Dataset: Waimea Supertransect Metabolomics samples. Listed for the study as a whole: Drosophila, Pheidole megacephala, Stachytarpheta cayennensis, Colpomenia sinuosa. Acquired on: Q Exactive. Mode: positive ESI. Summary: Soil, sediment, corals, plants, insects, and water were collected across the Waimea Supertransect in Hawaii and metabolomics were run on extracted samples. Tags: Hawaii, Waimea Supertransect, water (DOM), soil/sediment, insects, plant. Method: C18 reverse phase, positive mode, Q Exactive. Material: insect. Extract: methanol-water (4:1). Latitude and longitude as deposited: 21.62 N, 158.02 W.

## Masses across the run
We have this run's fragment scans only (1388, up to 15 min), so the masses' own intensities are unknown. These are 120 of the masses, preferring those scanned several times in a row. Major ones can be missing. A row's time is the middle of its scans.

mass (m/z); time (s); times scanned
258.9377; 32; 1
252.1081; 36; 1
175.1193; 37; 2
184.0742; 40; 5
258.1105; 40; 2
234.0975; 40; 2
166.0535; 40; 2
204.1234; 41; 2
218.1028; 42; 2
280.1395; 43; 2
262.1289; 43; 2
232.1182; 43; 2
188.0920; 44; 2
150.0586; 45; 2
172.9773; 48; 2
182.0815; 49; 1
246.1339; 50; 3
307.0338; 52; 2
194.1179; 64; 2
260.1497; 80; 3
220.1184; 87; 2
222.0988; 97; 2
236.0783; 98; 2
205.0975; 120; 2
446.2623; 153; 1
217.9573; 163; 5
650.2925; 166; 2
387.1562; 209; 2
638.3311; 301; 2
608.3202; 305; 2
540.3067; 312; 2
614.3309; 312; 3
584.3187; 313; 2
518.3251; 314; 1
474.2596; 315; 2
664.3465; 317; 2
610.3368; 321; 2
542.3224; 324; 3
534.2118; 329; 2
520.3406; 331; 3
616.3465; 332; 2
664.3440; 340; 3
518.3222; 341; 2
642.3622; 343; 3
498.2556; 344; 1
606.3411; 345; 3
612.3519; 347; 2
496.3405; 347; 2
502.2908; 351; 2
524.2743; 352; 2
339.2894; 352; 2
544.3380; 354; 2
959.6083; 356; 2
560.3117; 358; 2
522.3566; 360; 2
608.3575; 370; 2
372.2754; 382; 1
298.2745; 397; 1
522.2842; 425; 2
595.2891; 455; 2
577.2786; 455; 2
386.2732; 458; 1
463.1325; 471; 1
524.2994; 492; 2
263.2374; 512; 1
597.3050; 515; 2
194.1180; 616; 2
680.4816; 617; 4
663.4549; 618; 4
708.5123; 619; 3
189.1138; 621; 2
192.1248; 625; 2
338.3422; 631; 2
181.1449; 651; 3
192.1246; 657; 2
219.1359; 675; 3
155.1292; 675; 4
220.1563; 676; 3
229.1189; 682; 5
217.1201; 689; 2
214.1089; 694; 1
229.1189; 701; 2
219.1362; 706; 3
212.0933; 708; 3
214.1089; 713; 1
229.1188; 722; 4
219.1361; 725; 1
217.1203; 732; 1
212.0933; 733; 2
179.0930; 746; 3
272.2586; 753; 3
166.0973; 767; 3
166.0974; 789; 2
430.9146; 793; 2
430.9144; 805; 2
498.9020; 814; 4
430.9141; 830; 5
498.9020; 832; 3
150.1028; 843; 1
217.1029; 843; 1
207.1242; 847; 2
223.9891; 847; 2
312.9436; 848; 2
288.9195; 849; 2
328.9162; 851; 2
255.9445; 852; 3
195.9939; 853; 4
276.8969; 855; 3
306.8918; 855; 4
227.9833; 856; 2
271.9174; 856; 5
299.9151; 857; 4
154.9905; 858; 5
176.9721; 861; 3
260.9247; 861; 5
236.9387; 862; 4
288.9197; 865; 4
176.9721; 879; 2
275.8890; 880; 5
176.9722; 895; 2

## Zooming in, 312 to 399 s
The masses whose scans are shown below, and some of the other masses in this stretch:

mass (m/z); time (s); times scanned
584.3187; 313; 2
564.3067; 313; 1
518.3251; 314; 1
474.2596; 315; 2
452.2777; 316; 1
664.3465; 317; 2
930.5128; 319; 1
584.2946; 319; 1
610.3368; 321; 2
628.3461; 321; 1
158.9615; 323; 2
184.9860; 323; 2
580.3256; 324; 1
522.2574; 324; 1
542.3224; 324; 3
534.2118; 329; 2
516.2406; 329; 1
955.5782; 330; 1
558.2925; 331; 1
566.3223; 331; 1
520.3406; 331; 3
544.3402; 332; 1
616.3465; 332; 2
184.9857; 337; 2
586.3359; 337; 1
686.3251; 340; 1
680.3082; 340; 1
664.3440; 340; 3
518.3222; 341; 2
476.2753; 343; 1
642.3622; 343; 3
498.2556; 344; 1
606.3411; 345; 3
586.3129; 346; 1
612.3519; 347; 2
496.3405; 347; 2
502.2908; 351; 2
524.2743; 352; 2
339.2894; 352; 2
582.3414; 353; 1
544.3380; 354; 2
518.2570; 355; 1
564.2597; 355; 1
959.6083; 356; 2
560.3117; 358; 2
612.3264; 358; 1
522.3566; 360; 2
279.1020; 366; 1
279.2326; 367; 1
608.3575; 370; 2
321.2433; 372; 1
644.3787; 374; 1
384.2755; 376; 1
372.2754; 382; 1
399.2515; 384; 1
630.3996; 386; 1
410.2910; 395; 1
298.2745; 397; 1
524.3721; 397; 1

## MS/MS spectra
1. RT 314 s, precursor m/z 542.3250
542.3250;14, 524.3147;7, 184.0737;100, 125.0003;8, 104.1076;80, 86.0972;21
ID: Fragments are those of a lysophosphatidylcholine. Mass fits LPC 20:5, C28H48NO7P, as [M+H]+.
Assigned peaks:
- m/z 86.0972 C5H12N+
- m/z 104.1076 C5H14NO+
- m/z 125.0003 C2H6O4P+
- m/z 184.0737 C5H15NO4P+
- m/z 524.3147 C28H47NO6P+ (loss of H2O)
- m/z 542.3250 precursor

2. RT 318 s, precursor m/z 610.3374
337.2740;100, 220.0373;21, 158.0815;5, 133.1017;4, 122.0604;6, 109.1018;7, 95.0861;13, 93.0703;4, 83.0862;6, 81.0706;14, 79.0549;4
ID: Tentative composition C28H53NO11P+. This ion alone may not settle the call. Confidence 0.82.
Assigned peaks:
- m/z 79.0549 C6H7+
- m/z 81.0706 C6H9+
- m/z 83.0862 C6H11+
- m/z 93.0703 C7H9+
- m/z 95.0861 C7H11+
- m/z 109.1018 C8H13+
- m/z 122.0604 C7H8NO+
- m/z 133.1017 C10H13+
- m/z 158.0815 C7H12NO3+
- m/z 220.0373 C7H11NO5P+
- m/z 337.2740 C21H37O3+

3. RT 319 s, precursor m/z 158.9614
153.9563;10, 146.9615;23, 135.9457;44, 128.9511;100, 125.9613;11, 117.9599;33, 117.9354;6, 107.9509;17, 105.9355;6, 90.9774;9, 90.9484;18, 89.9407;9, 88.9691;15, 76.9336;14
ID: Reads as salt cluster ion. Confidence 0.80.

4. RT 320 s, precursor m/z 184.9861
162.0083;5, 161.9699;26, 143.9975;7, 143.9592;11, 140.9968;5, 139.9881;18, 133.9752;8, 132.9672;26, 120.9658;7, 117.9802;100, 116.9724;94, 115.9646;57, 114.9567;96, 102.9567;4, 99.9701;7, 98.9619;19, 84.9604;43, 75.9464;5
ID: Reads as inorganic or metal-containing ion. Confidence 0.80.

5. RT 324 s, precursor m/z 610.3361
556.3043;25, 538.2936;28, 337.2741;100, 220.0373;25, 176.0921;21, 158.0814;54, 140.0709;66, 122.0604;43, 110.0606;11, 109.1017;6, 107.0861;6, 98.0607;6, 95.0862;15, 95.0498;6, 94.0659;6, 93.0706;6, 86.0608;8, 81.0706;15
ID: The ion is C28H53NO11P+. This ion alone may not settle the call. Confidence 0.92.
Assigned peaks:
- m/z 81.0706 C6H9+
- m/z 86.0608 C4H8NO+
- m/z 93.0706 C7H9+
- m/z 94.0659 C6H8N+
- m/z 95.0498 C6H7O+
- m/z 95.0862 C7H11+
- m/z 98.0607 C5H8NO+
- m/z 107.0861 C8H11+
- m/z 109.1017 C8H13+
- m/z 110.0606 C6H8NO+
- m/z 122.0604 C7H8NO+
- m/z 140.0709 C7H10NO2+
- m/z 158.0814 C7H12NO3+
- m/z 176.0921 C7H14NO4+
- m/z 220.0373 C7H11NO5P+
- m/z 337.2741 C21H37O3+
- m/z 538.2936 C28H45NO7P+
- m/z 556.3043 C28H47NO8P+ (loss of 3 H2O)

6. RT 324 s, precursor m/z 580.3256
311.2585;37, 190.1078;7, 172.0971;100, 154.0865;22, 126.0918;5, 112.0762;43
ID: The ion is C27H51NO10P+. Confidence 0.94. Class: Glycerophospholipids.
Assigned peaks:
- m/z 112.0762 C6H10NO+
- m/z 126.0918 C7H12NO+
- m/z 154.0865 C8H12NO2+
- m/z 172.0971 C8H14NO3+
- m/z 190.1078 C8H16NO4+
- m/z 311.2585 C19H35O3+

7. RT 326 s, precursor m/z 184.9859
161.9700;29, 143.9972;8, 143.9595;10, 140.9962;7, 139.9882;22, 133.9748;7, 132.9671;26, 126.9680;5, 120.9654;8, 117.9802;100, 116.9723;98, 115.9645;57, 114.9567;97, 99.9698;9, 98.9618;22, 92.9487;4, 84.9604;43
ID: Reads as inorganic or metal-containing ion. Confidence 0.80.

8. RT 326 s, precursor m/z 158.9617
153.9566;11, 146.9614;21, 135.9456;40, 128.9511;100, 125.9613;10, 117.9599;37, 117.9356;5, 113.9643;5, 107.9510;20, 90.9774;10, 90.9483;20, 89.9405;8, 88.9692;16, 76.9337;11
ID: Reads as salt cluster ion. Confidence 0.80.

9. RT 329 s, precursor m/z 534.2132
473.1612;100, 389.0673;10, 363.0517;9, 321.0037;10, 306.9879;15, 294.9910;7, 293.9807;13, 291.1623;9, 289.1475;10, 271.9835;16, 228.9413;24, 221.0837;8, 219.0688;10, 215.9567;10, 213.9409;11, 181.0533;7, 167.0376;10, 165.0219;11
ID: Candidate ion formulas, none certain: C22H36N3O10S+ 0.08.

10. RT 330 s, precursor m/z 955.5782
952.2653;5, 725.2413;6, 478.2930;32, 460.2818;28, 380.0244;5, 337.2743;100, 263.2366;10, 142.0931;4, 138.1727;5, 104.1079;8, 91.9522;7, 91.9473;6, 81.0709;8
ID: The ion is C46H89N2O14P2+. Confidence 0.91. Class: Glycerophospholipids.
Assigned peaks:
- m/z 81.0709 C6H9+
- m/z 104.1079 C5H14NO+
- m/z 337.2743 C21H37O3+

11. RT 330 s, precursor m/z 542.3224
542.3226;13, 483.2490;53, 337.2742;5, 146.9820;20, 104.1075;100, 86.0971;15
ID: C26H50NNaO7P+; most likely C26H50NO7P as [M+Na]+. No structure assigned. Confidence 0.99. Class: Glycerophospholipids.
Assigned peaks:
- m/z 86.0971 C5H12N+
- m/z 104.1075 C5H14NO+
- m/z 146.9820 C2H5NaO4P+
- m/z 337.2742 C21H37O3+
- m/z 483.2490 C23H41NaO7P+ (loss of C3H9N)
- m/z 542.3226 precursor

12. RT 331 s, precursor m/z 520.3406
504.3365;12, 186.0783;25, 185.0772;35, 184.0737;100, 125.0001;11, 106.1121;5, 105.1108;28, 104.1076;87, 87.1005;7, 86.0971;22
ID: Fragments are those of a lysophosphatidylcholine. Mass fits LPC 18:2, C26H50NO7P, as [M+H]+.
Assigned peaks:
- m/z 86.0971 C5H12N+
- m/z 104.1076 C5H14NO+
- m/z 125.0001 C2H6O4P+
- m/z 184.0737 C5H15NO4P+

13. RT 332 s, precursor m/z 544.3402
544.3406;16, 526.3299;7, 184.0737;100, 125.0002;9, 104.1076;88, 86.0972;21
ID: Level 3: LPC 20:4 | C28H50NO7P | [M+H]+.
Assigned peaks:
- m/z 86.0972 C5H12N+
- m/z 104.1076 C5H14NO+
- m/z 125.0002 C2H6O4P+
- m/z 184.0737 C5H15NO4P+
- m/z 526.3299 C28H49NO6P+ (loss of H2O)
- m/z 544.3406 precursor

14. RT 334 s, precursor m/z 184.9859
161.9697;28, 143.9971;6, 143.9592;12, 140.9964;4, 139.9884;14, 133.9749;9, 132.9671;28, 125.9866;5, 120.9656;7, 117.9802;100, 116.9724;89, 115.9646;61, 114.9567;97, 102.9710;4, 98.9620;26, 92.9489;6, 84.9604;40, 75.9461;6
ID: Reads as inorganic or metal-containing ion. Confidence 0.80.

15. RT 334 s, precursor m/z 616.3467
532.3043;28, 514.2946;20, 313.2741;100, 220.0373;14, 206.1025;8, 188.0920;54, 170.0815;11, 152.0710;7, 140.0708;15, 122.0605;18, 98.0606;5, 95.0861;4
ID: C27H55NO12P+; most likely C27H54NO12P as [M+H]+. No structure assigned. Confidence 0.88. Class: Glycerophospholipids.
Assigned peaks:
- m/z 95.0861 C7H11+
- m/z 98.0606 C5H8NO+
- m/z 122.0605 C7H8NO+
- m/z 140.0708 C7H10NO2+
- m/z 152.0710 C8H10NO2+
- m/z 170.0815 C8H12NO3+
- m/z 188.0920 C8H14NO4+
- m/z 206.1025 C8H16NO5+
- m/z 220.0373 C7H11NO5P+
- m/z 313.2741 C19H37O3+
- m/z 514.2946 C26H45NO7P+
- m/z 532.3043 C26H47NO8P+
Ranked candidates for C27H54NO12P [M+H]+:
- CCCCCCCCCCCCCCCC(=O)OCC(O)COP(=O)(O)OCCNCC1(O)OCC(O)C(O)C1O (0.41)
- CCCCCCCCCCCCCCCC(=O)OC(CO)COP(=O)(O)OCCNCC1(O)OCC(O)C(O)C1O (0.13)
- none of these (0.46)

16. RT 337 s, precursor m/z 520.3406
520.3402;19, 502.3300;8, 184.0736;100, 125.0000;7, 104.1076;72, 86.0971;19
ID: Fragments are those of a lysophosphatidylcholine. Mass fits LPC 18:2, C26H50NO7P, as [M+H]+. Double-bond position and branching are not determined.
Assigned peaks:
- m/z 86.0971 C5H12N+
- m/z 104.1076 C5H14NO+
- m/z 125.0000 C2H6O4P+
- m/z 184.0736 C5H15NO4P+
- m/z 502.3300 C26H49NO6P+ (loss of H2O)
- m/z 520.3402 precursor

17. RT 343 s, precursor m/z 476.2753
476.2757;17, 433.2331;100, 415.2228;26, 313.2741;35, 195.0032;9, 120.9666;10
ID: LPE 16:0, C21H44NO7P, [M+Na]+ (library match).
Assigned peaks:
- m/z 195.0032 C3H9NaO6P+
- m/z 313.2741 C19H37O3+ (loss of C2H7NNaO4P)
- m/z 415.2228 C19H37NaO6P+ (loss of C2H7NO)
- m/z 433.2331 C19H39NaO7P+ (loss of C2H5N)
- m/z 476.2757 precursor

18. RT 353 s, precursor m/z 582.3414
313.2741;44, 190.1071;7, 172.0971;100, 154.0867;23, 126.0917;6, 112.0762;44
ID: The ion is C27H53NO10P+. Confidence 0.96.
Assigned peaks:
- m/z 112.0762 C6H10NO+
- m/z 126.0917 C7H12NO+
- m/z 154.0867 C8H12NO2+
- m/z 172.0971 C8H14NO3+
- m/z 313.2741 C19H37O3+

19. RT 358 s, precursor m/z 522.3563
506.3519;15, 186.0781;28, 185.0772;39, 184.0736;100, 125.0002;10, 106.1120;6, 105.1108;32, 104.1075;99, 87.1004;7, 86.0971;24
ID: [M+H]+ of LPC 18:1, C26H52NO7P (rule-based lipid annotation). Double-bond position and branching are not determined.
Assigned peaks:
- m/z 86.0971 C5H12N+
- m/z 104.1075 C5H14NO+
- m/z 125.0002 C2H6O4P+
- m/z 184.0736 C5H15NO4P+

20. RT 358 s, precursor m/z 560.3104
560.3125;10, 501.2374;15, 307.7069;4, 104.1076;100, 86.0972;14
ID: Appears at about the same time as scan 19, and together they fit one molecule, C26H52NO7P, as [M+H]+ there and [M+K]+ here. Likely the lipid LPC 18:1 (C26H52NO7P, [M+K]+). Confidence 0.88.
Assigned peaks:
- m/z 86.0972 C5H12N+
- m/z 104.1076 C5H14NO+
- m/z 560.3125 precursor

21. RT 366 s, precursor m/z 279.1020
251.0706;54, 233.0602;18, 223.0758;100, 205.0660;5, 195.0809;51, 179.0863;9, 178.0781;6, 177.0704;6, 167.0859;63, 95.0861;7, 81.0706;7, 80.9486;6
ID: The ion is C18H15O3+. Confidence 1.00.
Assigned peaks:
- m/z 81.0706 C6H9+ (loss of C12H6O3)
- m/z 167.0859 C13H11+ (loss of C5H4O3)
- m/z 177.0704 C14H9+ (loss of C4H6O3)
- m/z 179.0863 C14H11+ (loss of C4H4O3)
- m/z 195.0809 C14H11O+ (loss of C4H4O2)
- m/z 205.0660 C15H9O+ (loss of C3H6O2)
- m/z 223.0758 C15H11O2+ (loss of C3H4O)
- m/z 233.0602 C16H9O2+ (loss of C2H6O)
- m/z 251.0706 C16H11O3+ (loss of C2H4)

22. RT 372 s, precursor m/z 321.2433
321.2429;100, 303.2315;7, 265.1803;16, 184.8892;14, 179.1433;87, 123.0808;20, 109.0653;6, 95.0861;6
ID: The ion is C20H33O3+. Confidence 1.00.
Assigned peaks:
- m/z 95.0861 C7H11+
- m/z 109.0653 C7H9O+
- m/z 123.0808 C8H11O+ (loss of C12H22O2)
- m/z 179.1433 C12H19O+ (loss of C8H14O2)
- m/z 265.1803 C16H25O3+ (loss of C4H8)
- m/z 321.2429 precursor

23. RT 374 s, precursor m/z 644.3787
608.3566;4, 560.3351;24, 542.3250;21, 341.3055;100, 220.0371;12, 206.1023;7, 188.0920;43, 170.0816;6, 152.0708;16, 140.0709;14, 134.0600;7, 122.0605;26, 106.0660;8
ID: C29H59NO12P+; most likely C29H58NO12P as [M+H]+. No structure assigned. Confidence 0.92. Class: Glycerophospholipids.
Assigned peaks:
- m/z 106.0660 C7H8N+
- m/z 122.0605 C7H8NO+
- m/z 134.0600 C8H8NO+
- m/z 140.0709 C7H10NO2+
- m/z 152.0708 C8H10NO2+
- m/z 170.0816 C8H12NO3+
- m/z 188.0920 C8H14NO4+
- m/z 206.1023 C8H16NO5+
- m/z 220.0371 C7H11NO5P+
- m/z 341.3055 C21H41O3+
- m/z 542.3250 C28H49NO7P+
- m/z 608.3566 C29H55NO10P+ (loss of 2 H2O)
Ranked candidates for C29H58NO12P [M+H]+:
- CCCCCCCCCCCCCCCCCC(=O)OCC(O)COP(=O)(O)OCCNCC1(O)OCC(O)C(O)C1O (0.19)
- CCCCCCCCCCCCCCCCCC(=O)OC(CO)COP(=O)(O)OCCNCC1(O)OCC(O)C(O)C1O (0.15)
- none of these (0.66)

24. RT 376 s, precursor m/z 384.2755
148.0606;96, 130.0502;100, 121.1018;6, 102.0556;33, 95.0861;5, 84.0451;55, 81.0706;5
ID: FA 16:1 amide of glutamic acid, C21H37NO5, [M+H]+ (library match).
Assigned peaks:
- m/z 81.0706 C6H9+
- m/z 84.0451 C4H6NO+
- m/z 95.0861 C7H11+
- m/z 102.0556 C4H8NO2+
- m/z 121.1018 C9H13+
- m/z 130.0502 C5H8NO3+
- m/z 148.0606 C5H10NO4+

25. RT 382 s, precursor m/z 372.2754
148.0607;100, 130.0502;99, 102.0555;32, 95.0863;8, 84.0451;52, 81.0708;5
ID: C20H38NO5+; most likely C20H37NO5 as [M+H]+. No structure assigned. Confidence 1.00. Class: Carboxylic acids and derivatives.
Assigned peaks:
- m/z 81.0708 C6H9+
- m/z 84.0451 C4H6NO+
- m/z 95.0863 C7H11+
- m/z 102.0555 C4H8NO2+
- m/z 130.0502 C5H8NO3+
- m/z 148.0607 C5H10NO4+
Ranked candidates for C20H37NO5 [M+H]+:
- 2-(pentadecanoylamino)pentanedioic acid, CCCCCCCCCCCCCCC(=O)NC(CCC(=O)O)C(=O)O (in silico) (0.10)
- none of these (0.90)

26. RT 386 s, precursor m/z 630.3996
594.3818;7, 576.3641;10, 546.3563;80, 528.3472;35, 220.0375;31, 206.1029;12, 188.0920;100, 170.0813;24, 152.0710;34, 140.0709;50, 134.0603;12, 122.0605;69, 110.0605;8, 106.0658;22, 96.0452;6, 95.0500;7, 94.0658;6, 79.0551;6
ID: Candidate ion formulas, none certain: C36H56NO8+ 0.51; C29H61NO11P+ 0.44. If right, neutral C36H55NO8, [M+H]+. If C36H56NO8+: peaks explained: 594.3818 C36H52NO6+, 206.1029 C8H16NO5+, 188.0920 C8H14NO4+, 170.0813 C8H12NO3+, 152.0710 C8H10NO2+, 140.0709 C7H10NO2+, 134.0603 C8H8NO+, 122.0605 C7H8NO+, 110.0605 C6H8NO+, 106.0658 C7H8N+, 96.0452 C5H6NO+, 95.0500 C6H7O+, 94.0658 C6H8N+, 79.0551 C6H7+.

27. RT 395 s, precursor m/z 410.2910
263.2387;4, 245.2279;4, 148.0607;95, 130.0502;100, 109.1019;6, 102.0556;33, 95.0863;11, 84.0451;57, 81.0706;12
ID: C23H40NO5+; most likely C23H39NO5 as [M+H]+. No structure assigned. Confidence 0.98. Class: Carboxylic acids and derivatives.
Assigned peaks:
- m/z 81.0706 C6H9+
- m/z 84.0451 C4H6NO+
- m/z 95.0863 C7H11+
- m/z 102.0556 C4H8NO2+
- m/z 109.1019 C8H13+
- m/z 130.0502 C5H8NO3+
- m/z 148.0607 C5H10NO4+
- m/z 245.2279 C18H29+ (loss of C5H11NO5)
- m/z 263.2387 C18H31O+ (loss of C5H9NO4)

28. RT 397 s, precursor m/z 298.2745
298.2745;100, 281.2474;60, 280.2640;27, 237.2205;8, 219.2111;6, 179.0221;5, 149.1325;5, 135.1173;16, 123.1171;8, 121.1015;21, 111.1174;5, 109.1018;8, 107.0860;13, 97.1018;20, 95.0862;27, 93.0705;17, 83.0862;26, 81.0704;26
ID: The ion is C18H36NO2+. Confidence 1.00. Class: Organonitrogen compounds.
Assigned peaks:
- m/z 81.0704 C6H9+
- m/z 83.0862 C6H11+
- m/z 93.0705 C7H9+
- m/z 95.0862 C7H11+
- m/z 97.1018 C7H13+
- m/z 107.0860 C8H11+
- m/z 109.1018 C8H13+ (loss of C10H23NO2)
- m/z 111.1174 C8H15+ (loss of C10H21NO2)
- m/z 121.1015 C9H13+
- m/z 123.1171 C9H15+ (loss of C9H21NO2)
- m/z 135.1173 C10H15+
- m/z 149.1325 C11H17+
- m/z 219.2111 C16H27+
- m/z 280.2640 C18H34NO+ (loss of H2O)
- m/z 298.2745 precursor

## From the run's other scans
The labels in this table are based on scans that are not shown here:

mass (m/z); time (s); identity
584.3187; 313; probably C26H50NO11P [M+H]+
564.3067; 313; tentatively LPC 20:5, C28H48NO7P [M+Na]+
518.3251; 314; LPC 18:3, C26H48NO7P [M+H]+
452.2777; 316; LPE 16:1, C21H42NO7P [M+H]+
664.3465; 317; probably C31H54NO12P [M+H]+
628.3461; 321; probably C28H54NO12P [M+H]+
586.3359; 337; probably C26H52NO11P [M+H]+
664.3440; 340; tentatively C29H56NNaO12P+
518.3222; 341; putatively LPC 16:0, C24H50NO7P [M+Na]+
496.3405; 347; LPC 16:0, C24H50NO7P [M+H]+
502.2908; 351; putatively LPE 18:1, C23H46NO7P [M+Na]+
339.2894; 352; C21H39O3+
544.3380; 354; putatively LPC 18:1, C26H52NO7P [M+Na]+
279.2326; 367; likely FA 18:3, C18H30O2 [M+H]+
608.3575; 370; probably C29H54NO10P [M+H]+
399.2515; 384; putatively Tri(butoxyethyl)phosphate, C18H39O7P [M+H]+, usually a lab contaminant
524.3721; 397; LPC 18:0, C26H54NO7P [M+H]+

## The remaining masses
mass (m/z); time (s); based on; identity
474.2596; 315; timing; probably [M+Na]+ of the molecule that gives 452.2777 (LPE 16:1)
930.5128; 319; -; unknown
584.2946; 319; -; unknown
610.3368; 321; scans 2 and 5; tentatively C28H53NO11P+
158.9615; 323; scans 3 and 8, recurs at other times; probably a salt cluster ion (perhaps background, or a peak's tail)
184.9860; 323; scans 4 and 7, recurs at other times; probably an inorganic or metal-containing ion (perhaps background, or a peak's tail)
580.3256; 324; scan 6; C27H51NO10P+
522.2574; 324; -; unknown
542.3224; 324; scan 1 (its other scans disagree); LPC 20:5, C28H48NO7P [M+H]+
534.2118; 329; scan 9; unknown
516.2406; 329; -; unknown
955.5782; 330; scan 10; C46H89N2O14P2+
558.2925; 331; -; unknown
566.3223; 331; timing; probably [M+Na]+ of the molecule that gives 544.3402 (LPC 20:4)
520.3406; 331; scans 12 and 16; LPC 18:2, C26H50NO7P [M+H]+
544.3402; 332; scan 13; LPC 20:4, C28H50NO7P [M+H]+
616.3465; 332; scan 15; probably C27H54NO12P [M+H]+
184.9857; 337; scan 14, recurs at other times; probably an inorganic or metal-containing ion (perhaps background, or a peak's tail)
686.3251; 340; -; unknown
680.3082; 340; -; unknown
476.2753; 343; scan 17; putatively LPE 16:0, C21H44NO7P [M+Na]+
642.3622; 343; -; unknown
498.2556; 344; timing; probably [M+2Na-H]+ of the molecule that gives 476.2753 (putatively LPE 16:0)
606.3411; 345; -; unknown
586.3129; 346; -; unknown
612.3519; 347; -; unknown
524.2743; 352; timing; probably [M+2Na-H]+ of the molecule that gives 502.2908 (putatively LPE 18:1)
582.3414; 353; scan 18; C27H53NO10P+
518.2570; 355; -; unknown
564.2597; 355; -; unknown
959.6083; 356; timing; probably [2M+H]+ of the molecule that gives 502.2908 (putatively LPE 18:1)
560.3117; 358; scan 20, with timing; probably [M+K]+ of the molecule that gives 522.3566 (LPC 18:1)
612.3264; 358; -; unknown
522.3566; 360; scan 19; LPC 18:1, C26H52NO7P [M+H]+
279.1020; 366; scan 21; C18H15O3+
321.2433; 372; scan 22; C20H33O3+
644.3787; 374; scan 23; probably C29H58NO12P [M+H]+
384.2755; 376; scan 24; putatively FA 16:1 amide of glutamic acid, C21H37NO5 [M+H]+
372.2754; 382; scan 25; probably C20H37NO5 [M+H]+
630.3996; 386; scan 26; unknown
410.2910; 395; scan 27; probably C23H39NO5 [M+H]+
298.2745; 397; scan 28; C18H36NO2+

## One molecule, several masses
- At 316 s, 2 masses probably come from one molecule, LPE 16:1 (C21H42NO7P): 452.2777 [M+H]+ and 474.2596 [M+Na]+.
- At 332 s, 2 masses probably come from one molecule, LPC 20:4 (C28H50NO7P): 544.3402 [M+H]+ and 566.3223 [M+Na]+.
- At 343 s, 2 masses probably come from one molecule, putatively LPE 16:0 (C21H44NO7P): 476.2753 [M+Na]+ and 498.2556 [M+2Na-H]+.
- At 351 s, 3 masses probably come from one molecule, putatively LPE 18:1 (C23H46NO7P): 502.2908 [M+Na]+, 524.2743 [M+2Na-H]+ and 959.6083 [2M+H]+.
- At 360 s, 2 masses probably come from one molecule, LPC 18:1 (C26H52NO7P): 522.3566 [M+H]+ and 560.3117 [M+K]+.